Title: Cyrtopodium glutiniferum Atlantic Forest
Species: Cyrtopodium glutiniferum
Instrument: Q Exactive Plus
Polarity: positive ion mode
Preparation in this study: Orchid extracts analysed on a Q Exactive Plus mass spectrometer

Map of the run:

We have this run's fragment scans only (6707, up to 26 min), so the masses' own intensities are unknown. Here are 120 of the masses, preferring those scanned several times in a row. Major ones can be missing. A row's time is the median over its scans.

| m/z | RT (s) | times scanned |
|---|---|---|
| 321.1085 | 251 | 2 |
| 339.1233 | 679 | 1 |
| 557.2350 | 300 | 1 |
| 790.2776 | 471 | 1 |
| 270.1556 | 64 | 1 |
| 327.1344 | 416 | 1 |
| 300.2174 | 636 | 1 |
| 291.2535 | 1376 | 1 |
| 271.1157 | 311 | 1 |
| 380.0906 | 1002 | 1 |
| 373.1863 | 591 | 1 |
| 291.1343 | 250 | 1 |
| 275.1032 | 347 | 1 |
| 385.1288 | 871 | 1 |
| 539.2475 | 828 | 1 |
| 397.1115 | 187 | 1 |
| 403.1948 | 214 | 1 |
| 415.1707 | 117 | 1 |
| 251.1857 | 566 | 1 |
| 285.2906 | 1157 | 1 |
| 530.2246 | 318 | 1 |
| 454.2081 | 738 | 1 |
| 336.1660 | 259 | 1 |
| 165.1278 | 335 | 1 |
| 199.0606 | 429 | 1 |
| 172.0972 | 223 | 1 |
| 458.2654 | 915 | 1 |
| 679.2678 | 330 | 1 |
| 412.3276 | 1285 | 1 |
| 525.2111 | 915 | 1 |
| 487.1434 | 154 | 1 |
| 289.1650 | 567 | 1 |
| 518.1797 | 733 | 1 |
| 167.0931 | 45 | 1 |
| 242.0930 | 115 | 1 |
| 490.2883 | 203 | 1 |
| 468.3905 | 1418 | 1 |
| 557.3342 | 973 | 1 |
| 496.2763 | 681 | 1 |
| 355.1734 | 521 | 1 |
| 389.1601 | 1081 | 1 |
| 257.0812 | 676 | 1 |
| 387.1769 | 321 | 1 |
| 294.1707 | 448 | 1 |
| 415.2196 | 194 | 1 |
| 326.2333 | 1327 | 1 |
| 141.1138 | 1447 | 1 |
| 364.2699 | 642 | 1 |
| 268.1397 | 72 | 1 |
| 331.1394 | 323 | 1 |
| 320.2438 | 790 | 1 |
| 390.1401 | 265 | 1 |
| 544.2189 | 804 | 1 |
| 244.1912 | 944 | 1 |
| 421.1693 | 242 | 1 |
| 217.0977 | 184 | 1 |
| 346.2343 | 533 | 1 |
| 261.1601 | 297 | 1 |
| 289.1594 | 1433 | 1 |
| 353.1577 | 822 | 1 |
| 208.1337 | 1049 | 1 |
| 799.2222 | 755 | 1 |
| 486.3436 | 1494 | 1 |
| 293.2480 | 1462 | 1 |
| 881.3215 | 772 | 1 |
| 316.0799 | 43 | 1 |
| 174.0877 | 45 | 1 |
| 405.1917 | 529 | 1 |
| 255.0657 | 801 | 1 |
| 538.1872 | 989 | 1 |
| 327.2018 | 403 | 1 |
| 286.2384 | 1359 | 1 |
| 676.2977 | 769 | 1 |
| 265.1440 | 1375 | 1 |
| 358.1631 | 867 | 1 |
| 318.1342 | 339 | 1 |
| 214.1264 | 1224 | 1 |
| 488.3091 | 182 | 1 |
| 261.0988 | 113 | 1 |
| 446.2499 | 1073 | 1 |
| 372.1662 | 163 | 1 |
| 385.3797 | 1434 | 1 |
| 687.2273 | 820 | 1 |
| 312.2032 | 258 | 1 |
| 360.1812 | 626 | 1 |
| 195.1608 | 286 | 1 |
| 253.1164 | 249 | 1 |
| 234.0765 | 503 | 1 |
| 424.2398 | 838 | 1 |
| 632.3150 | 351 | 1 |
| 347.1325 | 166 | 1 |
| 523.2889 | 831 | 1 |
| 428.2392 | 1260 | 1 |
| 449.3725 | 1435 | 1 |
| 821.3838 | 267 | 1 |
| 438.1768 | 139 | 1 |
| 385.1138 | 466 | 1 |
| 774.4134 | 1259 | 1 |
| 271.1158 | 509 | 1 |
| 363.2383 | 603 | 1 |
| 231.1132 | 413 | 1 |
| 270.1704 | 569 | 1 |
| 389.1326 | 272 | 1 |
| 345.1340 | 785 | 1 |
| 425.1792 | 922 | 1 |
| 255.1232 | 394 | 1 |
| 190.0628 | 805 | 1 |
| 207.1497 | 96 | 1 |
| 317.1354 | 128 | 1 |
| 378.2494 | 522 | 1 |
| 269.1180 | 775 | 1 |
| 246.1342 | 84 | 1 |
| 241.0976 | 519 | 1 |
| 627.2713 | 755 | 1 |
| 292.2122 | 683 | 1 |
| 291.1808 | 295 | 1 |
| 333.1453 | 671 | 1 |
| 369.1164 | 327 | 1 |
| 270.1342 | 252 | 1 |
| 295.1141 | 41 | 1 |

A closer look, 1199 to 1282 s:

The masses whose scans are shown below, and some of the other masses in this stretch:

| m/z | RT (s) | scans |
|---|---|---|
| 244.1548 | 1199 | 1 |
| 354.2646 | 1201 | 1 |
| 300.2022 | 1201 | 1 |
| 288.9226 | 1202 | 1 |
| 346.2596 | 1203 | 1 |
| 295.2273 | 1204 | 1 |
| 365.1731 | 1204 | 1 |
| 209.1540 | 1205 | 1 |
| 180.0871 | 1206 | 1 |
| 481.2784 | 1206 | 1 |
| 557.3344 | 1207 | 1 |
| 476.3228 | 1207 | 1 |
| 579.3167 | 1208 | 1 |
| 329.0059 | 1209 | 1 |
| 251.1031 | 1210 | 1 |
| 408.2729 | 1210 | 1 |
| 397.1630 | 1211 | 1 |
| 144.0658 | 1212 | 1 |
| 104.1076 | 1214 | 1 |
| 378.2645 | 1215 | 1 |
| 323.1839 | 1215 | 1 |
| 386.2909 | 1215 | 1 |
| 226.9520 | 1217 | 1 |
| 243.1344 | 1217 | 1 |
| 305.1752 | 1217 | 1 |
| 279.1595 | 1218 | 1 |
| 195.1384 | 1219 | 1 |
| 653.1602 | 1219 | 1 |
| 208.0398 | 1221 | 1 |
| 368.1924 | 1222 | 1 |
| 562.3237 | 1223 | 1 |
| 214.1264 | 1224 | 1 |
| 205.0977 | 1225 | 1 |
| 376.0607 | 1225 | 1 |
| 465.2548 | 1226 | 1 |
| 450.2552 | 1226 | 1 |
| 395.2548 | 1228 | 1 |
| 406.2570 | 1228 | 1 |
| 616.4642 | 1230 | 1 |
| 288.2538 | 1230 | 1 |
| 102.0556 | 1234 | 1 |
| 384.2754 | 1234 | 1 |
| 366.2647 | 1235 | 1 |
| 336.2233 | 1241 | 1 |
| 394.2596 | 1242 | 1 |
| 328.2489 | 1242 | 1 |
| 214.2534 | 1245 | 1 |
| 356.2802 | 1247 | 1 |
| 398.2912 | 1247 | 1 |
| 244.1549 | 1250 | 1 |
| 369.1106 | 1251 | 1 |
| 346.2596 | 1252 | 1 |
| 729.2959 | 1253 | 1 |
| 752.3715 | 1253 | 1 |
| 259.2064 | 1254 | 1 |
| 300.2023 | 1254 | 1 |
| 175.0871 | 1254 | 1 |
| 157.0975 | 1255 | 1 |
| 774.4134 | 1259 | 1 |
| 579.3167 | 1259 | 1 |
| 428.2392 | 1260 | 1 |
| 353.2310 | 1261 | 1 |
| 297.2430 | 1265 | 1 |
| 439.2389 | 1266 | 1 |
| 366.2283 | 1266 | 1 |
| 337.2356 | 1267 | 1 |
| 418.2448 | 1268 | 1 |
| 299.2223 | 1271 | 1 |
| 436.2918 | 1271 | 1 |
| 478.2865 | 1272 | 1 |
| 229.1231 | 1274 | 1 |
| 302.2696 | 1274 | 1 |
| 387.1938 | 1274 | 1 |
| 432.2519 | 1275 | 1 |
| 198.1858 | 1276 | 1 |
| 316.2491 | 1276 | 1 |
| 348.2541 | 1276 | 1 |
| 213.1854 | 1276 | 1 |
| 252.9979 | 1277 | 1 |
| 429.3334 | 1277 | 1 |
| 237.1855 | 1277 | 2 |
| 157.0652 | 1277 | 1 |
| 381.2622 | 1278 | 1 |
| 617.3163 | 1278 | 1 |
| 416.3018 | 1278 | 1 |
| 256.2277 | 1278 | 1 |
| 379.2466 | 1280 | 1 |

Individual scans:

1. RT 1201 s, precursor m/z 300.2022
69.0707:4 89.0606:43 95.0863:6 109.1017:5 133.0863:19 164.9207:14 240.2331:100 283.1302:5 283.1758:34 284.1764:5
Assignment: Composition C12H30NO7+; not identified further. Some main peaks are unassigned, so the spectrum may be mixed.

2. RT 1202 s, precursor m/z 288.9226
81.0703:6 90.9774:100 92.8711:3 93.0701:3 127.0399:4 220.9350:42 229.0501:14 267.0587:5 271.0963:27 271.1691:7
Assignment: Likely inorganic or metal-containing ion. A better scan would help confirm this. (p = 0.78)

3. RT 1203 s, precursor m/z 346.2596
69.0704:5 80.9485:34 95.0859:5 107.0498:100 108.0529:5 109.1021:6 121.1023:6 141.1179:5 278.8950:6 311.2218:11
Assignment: Ion formula probably C18H36NO5+. This ion alone may not settle the call. (p = 0.82).
Peaks:
  69.0704 = C5H9+
  95.0859 = C7H11+
  107.0498 = C7H7O+
  109.1021 = C8H13+
  121.1023 = C9H13+

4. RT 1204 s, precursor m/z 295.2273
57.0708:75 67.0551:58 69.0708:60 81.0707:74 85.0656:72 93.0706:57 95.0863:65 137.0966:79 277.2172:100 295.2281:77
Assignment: Likely formula C18H30O3 ([M+H]+, ion C18H31O3+). (p = 0.84).
Peaks:
  57.0708 = C4H9+
  67.0551 = C5H7+
  69.0708 = C5H9+
  81.0707 = C6H9+
  85.0656 = C5H9O+
  93.0706 = C7H9+
  95.0863 = C7H11+
  137.0966 = C9H13O+
  277.2172 = C18H29O2+ (loss of H2O)
  295.2281 = precursor

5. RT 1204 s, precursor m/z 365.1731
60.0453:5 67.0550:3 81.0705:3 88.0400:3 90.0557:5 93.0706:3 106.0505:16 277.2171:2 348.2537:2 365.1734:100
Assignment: Ion formula probably C18H30KO5+. This ion alone may not settle the call.

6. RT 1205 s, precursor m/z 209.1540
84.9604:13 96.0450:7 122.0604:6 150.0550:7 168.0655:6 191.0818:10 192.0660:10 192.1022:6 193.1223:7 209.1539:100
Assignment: Ion formula probably C13H21O2+.

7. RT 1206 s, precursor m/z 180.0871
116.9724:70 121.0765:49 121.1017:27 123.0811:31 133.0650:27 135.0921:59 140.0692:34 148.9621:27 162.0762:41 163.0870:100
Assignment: Likely formula C6H13NO5 ([M+H]+, ion C6H14NO5+). Some main peaks are unassigned, so the spectrum may be mixed.

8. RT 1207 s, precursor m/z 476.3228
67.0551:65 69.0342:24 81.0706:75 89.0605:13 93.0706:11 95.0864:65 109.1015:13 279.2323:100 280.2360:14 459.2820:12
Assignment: Ion formula probably C24H46NO8+. (p = 0.51).
Peaks:
  67.0551 = C5H7+
  69.0342 = C4H5O+
  81.0706 = C6H9+
  89.0605 = C4H9O2+
  93.0706 = C7H9+
  95.0864 = C7H11+
  109.1015 = C8H13+

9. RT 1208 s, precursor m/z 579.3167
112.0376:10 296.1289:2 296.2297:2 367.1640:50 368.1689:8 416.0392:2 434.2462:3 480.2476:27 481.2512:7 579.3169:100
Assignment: Ion formula probably C30H44N4NaO6+. (p = 0.61).
Peaks:
  112.0376 = C3H7NNaO2+
  434.2462 = C26H32N3O3+
  579.3169 = precursor

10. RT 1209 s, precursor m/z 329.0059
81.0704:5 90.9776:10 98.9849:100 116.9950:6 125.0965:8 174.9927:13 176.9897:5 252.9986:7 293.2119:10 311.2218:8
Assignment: By mass alone: 125.0965 C8H13O+, 81.0704 C6H9+.

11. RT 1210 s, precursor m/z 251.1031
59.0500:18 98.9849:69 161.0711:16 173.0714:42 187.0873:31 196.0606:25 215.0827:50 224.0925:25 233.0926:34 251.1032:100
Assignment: Ion formula probably C12H15N2O4+. (p = 0.55).
Peaks:
  59.0500 = C3H7O+
  161.0711 = C9H9N2O+ (loss of C3H6O3)
  173.0714 = C10H9N2O+ (loss of C2H6O3)
  187.0873 = C11H11N2O+ (loss of CH2O2 + H2O)
  196.0606 = C9H10NO4+ (loss of C3H5N)
  215.0827 = C12H11N2O2+ (loss of 2 H2O)
  224.0925 = C11H14NO4+ (loss of HCN)
  233.0926 = C12H13N2O3+ (loss of H2O)
  251.1032 = precursor
Ranked candidates for C12H14N2O4 [M+H]+:
  2-(furan-2-yl)-5-(2S,3S,4-trihydroxybutyl)pyrazine, OCC(O)C(O)Cc1cnc(-c2ccco2)cn1 (10%)
  2-(furan-2-yl)-6-(2S,3S,4-trihydroxybutyl)pyrazine, OCC(O)C(O)Cc1cncc(-c2ccco2)n1 (10%)
  not listed (80%)

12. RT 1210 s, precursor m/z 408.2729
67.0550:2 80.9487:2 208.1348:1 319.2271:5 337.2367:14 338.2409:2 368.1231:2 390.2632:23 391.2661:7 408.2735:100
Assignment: Likely formula C21H39NO5 ([M+Na]+, ion C21H39NNaO5+). (p = 0.93).
Peaks:
  67.0550 = C5H7+
  208.1348 = C12H18NO2+
  319.2271 = C18H32NaO3+ (loss of C3H7NO2)
  337.2367 = C18H34NaO4+ (loss of C3H5NO)
  390.2632 = C21H37NNaO4+ (loss of H2O)
  408.2735 = precursor

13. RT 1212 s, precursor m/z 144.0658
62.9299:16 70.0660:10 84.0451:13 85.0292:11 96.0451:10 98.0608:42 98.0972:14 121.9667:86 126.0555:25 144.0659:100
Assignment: Composition C6H10NO3+; not identified further.

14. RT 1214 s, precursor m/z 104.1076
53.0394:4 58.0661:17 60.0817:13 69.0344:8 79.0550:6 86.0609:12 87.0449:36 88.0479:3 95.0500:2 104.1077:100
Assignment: Composition C5H14NO+; not identified further.

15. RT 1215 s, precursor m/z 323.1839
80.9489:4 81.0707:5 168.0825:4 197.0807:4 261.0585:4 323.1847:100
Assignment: Ion formula probably C16H28NaO5+. This ion alone may not settle the call.

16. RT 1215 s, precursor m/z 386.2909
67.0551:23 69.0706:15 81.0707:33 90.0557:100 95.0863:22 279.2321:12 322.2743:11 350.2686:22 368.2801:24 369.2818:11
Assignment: Tentatively the lipid FA 18:1;O2 amide of alanine (C21H39NO5, [M+H]+). (p = 0.60).
Peaks:
  67.0551 = C5H7+
  69.0706 = C5H9+
  81.0707 = C6H9+
  90.0557 = C3H8NO2+
  95.0863 = C7H11+

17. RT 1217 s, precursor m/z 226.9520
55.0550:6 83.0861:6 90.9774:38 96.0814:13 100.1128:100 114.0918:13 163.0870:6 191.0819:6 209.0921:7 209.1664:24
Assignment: Unassigned.

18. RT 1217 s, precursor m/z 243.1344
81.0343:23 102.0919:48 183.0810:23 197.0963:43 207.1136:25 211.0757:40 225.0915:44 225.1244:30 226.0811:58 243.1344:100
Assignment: Ion formula probably C11H19N2O4+.

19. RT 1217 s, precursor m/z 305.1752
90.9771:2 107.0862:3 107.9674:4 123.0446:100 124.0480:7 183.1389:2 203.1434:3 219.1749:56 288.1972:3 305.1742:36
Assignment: Mass differences fit C3H2O3 to 219.1749. By mass alone: 123.0446 C7H7O2+.

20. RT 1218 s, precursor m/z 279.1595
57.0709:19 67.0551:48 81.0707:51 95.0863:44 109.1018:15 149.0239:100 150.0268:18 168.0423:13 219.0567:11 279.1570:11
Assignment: Likely formula C16H22O4 ([M+H]+, ion C16H23O4+). (p = 0.91). Class: Benzene and substituted derivatives.
Peaks:
  57.0709 = C4H9+
  67.0551 = C5H7+
  81.0707 = C6H9+
  95.0863 = C7H11+
  109.1018 = C8H13+
  149.0239 = C8H5O3+
  168.0423 = C8H8O4+•

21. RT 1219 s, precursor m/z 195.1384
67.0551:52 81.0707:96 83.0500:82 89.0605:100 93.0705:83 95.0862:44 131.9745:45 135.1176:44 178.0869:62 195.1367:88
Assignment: Mass differences fit C2H4O2 to 135.1176. By mass alone: 135.1176 C10H15+, 95.0862 C7H11+, 93.0705 C7H9+, 89.0605 C4H9O2+, 83.0500 C5H7O+, 81.0707 C6H9+. Commonly read as 89.0605 (polyethylene glycol unit), though other structures fit.

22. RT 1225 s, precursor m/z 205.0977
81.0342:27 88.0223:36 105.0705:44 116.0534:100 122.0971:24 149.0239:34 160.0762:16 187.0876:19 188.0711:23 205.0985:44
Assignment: Ion formula probably C11H13N2O2+.

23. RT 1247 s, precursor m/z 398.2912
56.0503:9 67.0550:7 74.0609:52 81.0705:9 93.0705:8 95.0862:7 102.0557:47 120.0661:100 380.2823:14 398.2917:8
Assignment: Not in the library, but it fragments like FA 15:1 amide of threonine offset by +56.0262 = +C3H4O. So [M+H]+ of C22H39NO5.
Peaks:
  56.0503 = C3H6N+
  67.0550 = C5H7+
  74.0609 = C3H8NO+
  81.0705 = C6H9+
  93.0705 = C7H9+
  95.0862 = C7H11+
  102.0557 = C4H8NO2+
  120.0661 = C4H10NO3+
  380.2823 = C22H38NO4+ (loss of H2O)
  398.2917 = precursor

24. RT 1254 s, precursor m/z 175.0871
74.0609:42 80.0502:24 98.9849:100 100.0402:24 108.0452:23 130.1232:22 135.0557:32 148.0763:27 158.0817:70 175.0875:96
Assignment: Ion formula probably C10H11N2O+. This spectrum alone may not be enough to confirm it.

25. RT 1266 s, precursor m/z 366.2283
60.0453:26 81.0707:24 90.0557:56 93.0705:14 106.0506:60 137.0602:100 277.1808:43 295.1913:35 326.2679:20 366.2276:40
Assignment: Likely formula C20H31NO5 ([M+H]+, ion C20H32NO5+). (p = 0.78).
Peaks:
  60.0453 = C2H6NO+
  81.0707 = C6H9+
  90.0557 = C3H8NO2+
  93.0705 = C7H9+
  106.0506 = C3H8NO3+
  137.0602 = C8H9O2+
  277.1808 = C17H25O3+ (loss of C3H7NO2)
  295.1913 = C17H27O4+ (loss of C3H5NO)
  366.2276 = precursor

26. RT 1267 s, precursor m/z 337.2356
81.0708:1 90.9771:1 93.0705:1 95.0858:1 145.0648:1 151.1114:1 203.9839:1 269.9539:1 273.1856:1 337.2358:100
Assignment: Ion formula probably C18H34NaO4+. This spectrum alone may not be enough to confirm it.

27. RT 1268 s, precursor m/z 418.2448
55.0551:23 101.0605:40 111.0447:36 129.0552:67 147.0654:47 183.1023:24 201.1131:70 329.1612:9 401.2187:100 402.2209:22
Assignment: Composition C20H36NO8+; not identified further. (p = 1.00).
Peaks:
  55.0551 = C4H7+
  101.0605 = C5H9O2+
  111.0447 = C6H7O2+
  129.0552 = C6H9O3+
  147.0654 = C6H11O4+
  183.1023 = C10H15O3+
  201.1131 = C10H17O4+
  329.1612 = C16H25O7+ (loss of C4H11NO)
  401.2187 = C20H33O8+ (loss of NH3)

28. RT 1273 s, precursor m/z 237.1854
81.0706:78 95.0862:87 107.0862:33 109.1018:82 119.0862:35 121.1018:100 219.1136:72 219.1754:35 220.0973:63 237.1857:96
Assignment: Likely formula C15H24O2 ([M+H]+, ion C15H25O2+). (p = 0.88).
Peaks:
  81.0706 = C6H9+
  95.0862 = C7H11+
  107.0862 = C8H11+
  109.1018 = C8H13+
  119.0862 = C9H11+
  121.1018 = C9H13+
  219.1754 = C15H23O+ (loss of H2O)
  237.1857 = precursor

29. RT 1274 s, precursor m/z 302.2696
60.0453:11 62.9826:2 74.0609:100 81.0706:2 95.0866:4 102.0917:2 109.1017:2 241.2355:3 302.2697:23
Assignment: Composition C17H36NO3+; not identified further. (p = 1.00).
Peaks:
  60.0453 = C2H6NO+
  74.0609 = C3H8NO+
  95.0866 = C7H11+
  302.2697 = precursor

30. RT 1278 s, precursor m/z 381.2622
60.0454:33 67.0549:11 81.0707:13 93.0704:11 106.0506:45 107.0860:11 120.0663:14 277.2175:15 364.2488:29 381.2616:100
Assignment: By mass alone: 120.0663 C4H10NO3+, 107.0860 C8H11+, 106.0506 C3H8NO3+, 93.0704 C7H9+, 81.0707 C6H9+, 67.0549 C5H7+.

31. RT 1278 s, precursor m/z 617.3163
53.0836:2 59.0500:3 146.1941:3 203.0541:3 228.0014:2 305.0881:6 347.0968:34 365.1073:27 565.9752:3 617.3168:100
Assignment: Likely formula C28H50O13 ([M+Na]+, ion C28H50NaO13+). (p = 0.80).
Peaks:
  59.0500 = C3H7O+
  203.0541 = C6H12NaO6+
  305.0881 = C12H17O9+
  347.0968 = C12H20NaO10+
  365.1073 = C12H22NaO11+
  617.3168 = precursor

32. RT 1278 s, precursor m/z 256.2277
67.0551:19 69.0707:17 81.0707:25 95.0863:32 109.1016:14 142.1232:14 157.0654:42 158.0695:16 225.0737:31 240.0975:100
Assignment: Likely formula C15H26O2 ([M+NH4]+, ion C15H30NO2+). Some main peaks are unassigned, so the spectrum may be mixed.

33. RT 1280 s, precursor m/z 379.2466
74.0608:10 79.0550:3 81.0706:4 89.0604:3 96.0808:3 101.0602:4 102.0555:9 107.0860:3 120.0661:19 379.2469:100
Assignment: By mass alone: 120.0661 C4H10NO3+, 107.0860 C8H11+, 102.0555 C4H8NO2+, 101.0602 C5H9O2+, 96.0808 C6H10N+, 89.0604 C4H9O2+, 81.0706 C6H9+, 79.0550 C6H7+, 74.0608 C3H8NO+. Commonly read as 89.0604 (polyethylene glycol unit), though other structures fit.

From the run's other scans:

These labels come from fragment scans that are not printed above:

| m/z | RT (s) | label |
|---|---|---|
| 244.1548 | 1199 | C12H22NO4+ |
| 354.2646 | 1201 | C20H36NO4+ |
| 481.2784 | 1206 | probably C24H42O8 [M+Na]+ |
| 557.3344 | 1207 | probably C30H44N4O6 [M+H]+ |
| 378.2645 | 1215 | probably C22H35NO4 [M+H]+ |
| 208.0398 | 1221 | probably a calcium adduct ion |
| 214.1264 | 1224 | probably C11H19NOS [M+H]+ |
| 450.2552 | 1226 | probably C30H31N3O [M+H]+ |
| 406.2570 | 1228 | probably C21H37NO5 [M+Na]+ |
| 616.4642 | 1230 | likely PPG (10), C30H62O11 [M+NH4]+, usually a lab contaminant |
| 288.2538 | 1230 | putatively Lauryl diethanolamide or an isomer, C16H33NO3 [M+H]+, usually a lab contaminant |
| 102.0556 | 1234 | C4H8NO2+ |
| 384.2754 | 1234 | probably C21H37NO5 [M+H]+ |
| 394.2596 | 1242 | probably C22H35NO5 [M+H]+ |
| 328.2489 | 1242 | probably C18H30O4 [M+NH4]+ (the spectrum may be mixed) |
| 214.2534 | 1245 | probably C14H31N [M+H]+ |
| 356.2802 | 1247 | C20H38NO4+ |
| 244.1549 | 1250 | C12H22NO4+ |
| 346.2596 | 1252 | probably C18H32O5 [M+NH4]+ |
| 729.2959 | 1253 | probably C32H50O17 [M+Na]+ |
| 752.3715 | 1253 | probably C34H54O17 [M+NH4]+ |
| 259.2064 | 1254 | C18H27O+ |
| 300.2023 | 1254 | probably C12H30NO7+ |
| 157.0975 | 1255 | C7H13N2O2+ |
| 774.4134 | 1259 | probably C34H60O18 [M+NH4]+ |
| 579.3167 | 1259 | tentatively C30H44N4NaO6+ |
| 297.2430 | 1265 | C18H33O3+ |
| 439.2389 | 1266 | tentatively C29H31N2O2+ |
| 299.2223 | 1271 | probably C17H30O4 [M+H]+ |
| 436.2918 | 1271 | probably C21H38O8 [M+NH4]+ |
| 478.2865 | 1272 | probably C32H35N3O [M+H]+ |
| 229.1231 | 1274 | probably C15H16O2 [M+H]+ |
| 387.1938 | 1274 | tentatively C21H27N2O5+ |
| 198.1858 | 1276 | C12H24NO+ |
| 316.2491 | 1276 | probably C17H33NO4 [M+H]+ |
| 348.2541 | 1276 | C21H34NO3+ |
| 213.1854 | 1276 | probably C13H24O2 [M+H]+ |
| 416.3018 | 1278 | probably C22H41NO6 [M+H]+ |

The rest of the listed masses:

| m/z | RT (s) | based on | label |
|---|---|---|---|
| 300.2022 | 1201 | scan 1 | probably C12H30NO7+ (the spectrum may be mixed) |
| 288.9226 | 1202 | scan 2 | probably an inorganic or metal-containing ion |
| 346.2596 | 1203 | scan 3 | tentatively C18H36NO5+ |
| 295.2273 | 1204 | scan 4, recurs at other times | probably C18H30O3 [M+H]+ (perhaps background, or a peak's tail) |
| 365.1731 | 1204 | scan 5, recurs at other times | tentatively C18H30KO5+ (perhaps background, or a peak's tail) |
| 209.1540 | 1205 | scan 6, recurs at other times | tentatively C13H21O2+ (perhaps background, or a peak's tail) |
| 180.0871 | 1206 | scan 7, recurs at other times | probably C6H13NO5 [M+H]+ (the spectrum may be mixed) (perhaps background, or a peak's tail) |
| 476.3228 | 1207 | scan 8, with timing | probably [M+NH4]+ of the molecule that gives 481.2784 (C24H42O8) |
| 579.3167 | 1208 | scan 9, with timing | probably [M+Na]+ of the molecule that gives 557.3344 (C30H44N4O6) |
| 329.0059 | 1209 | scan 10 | no label |
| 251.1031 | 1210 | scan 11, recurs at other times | tentatively C12H15N2O4+ (perhaps background, or a peak's tail) |
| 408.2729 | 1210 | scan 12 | probably C21H39NO5 [M+Na]+ |
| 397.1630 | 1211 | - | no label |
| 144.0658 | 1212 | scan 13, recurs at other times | probably C6H10NO3+ (perhaps background, or a peak's tail) |
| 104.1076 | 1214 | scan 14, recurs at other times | probably C5H14NO+ (perhaps background, or a peak's tail) |
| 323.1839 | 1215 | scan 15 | tentatively C16H28NaO5+ |
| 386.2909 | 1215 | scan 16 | tentatively FA 18:1;O2 amide of alanine, C21H39NO5 [M+H]+ |
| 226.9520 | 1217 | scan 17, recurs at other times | no label (perhaps background, or a peak's tail) |
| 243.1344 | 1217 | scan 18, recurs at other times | tentatively C11H19N2O4+ (perhaps background, or a peak's tail) |
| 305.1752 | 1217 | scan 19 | no label |
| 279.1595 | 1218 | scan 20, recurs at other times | probably C16H22O4 [M+H]+ (perhaps background, or a peak's tail) |
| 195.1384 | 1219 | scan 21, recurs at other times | no label (perhaps background, or a peak's tail) |
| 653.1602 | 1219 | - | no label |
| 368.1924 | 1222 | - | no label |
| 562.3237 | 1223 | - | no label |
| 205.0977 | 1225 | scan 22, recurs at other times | tentatively C11H13N2O2+ (perhaps background, or a peak's tail) |
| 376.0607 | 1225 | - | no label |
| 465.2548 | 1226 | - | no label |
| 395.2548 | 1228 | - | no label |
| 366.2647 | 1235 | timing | probably [M+H-H2O]+ of the molecule that gives 384.2754 (C21H37NO5) |
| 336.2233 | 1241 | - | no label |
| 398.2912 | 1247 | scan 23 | probably C22H39NO5 [M+H]+ |
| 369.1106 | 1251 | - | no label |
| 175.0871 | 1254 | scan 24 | tentatively C10H11N2O+ |
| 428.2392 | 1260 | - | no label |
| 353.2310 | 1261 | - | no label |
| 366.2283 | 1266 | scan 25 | probably C20H31NO5 [M+H]+ |
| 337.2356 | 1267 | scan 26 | tentatively C18H34NaO4+ |
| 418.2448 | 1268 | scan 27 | C20H36NO8+ |
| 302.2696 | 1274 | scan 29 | C17H36NO3+ |
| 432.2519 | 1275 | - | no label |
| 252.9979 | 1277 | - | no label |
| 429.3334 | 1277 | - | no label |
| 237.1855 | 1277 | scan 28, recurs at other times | probably C15H24O2 [M+H]+ (perhaps background, or a peak's tail) |
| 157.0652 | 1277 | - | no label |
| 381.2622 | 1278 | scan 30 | no label |
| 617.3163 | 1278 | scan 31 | probably C28H50O13 [M+Na]+ |
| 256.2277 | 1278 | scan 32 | probably C15H26O2 [M+NH4]+ (the spectrum may be mixed) |
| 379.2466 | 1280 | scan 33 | no label |

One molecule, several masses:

- At 1206 s, 2 masses probably come from one molecule, C24H42O8: 481.2784 [M+Na]+ and 476.3228 [M+NH4]+.
- At 1207 s, 2 masses probably come from one molecule, C30H44N4O6: 557.3344 [M+H]+ and 579.3167 [M+Na]+.
- At 1234 s, 2 masses probably come from one molecule, C21H37NO5: 384.2754 [M+H]+ and 366.2647 [M+H-H2O]+.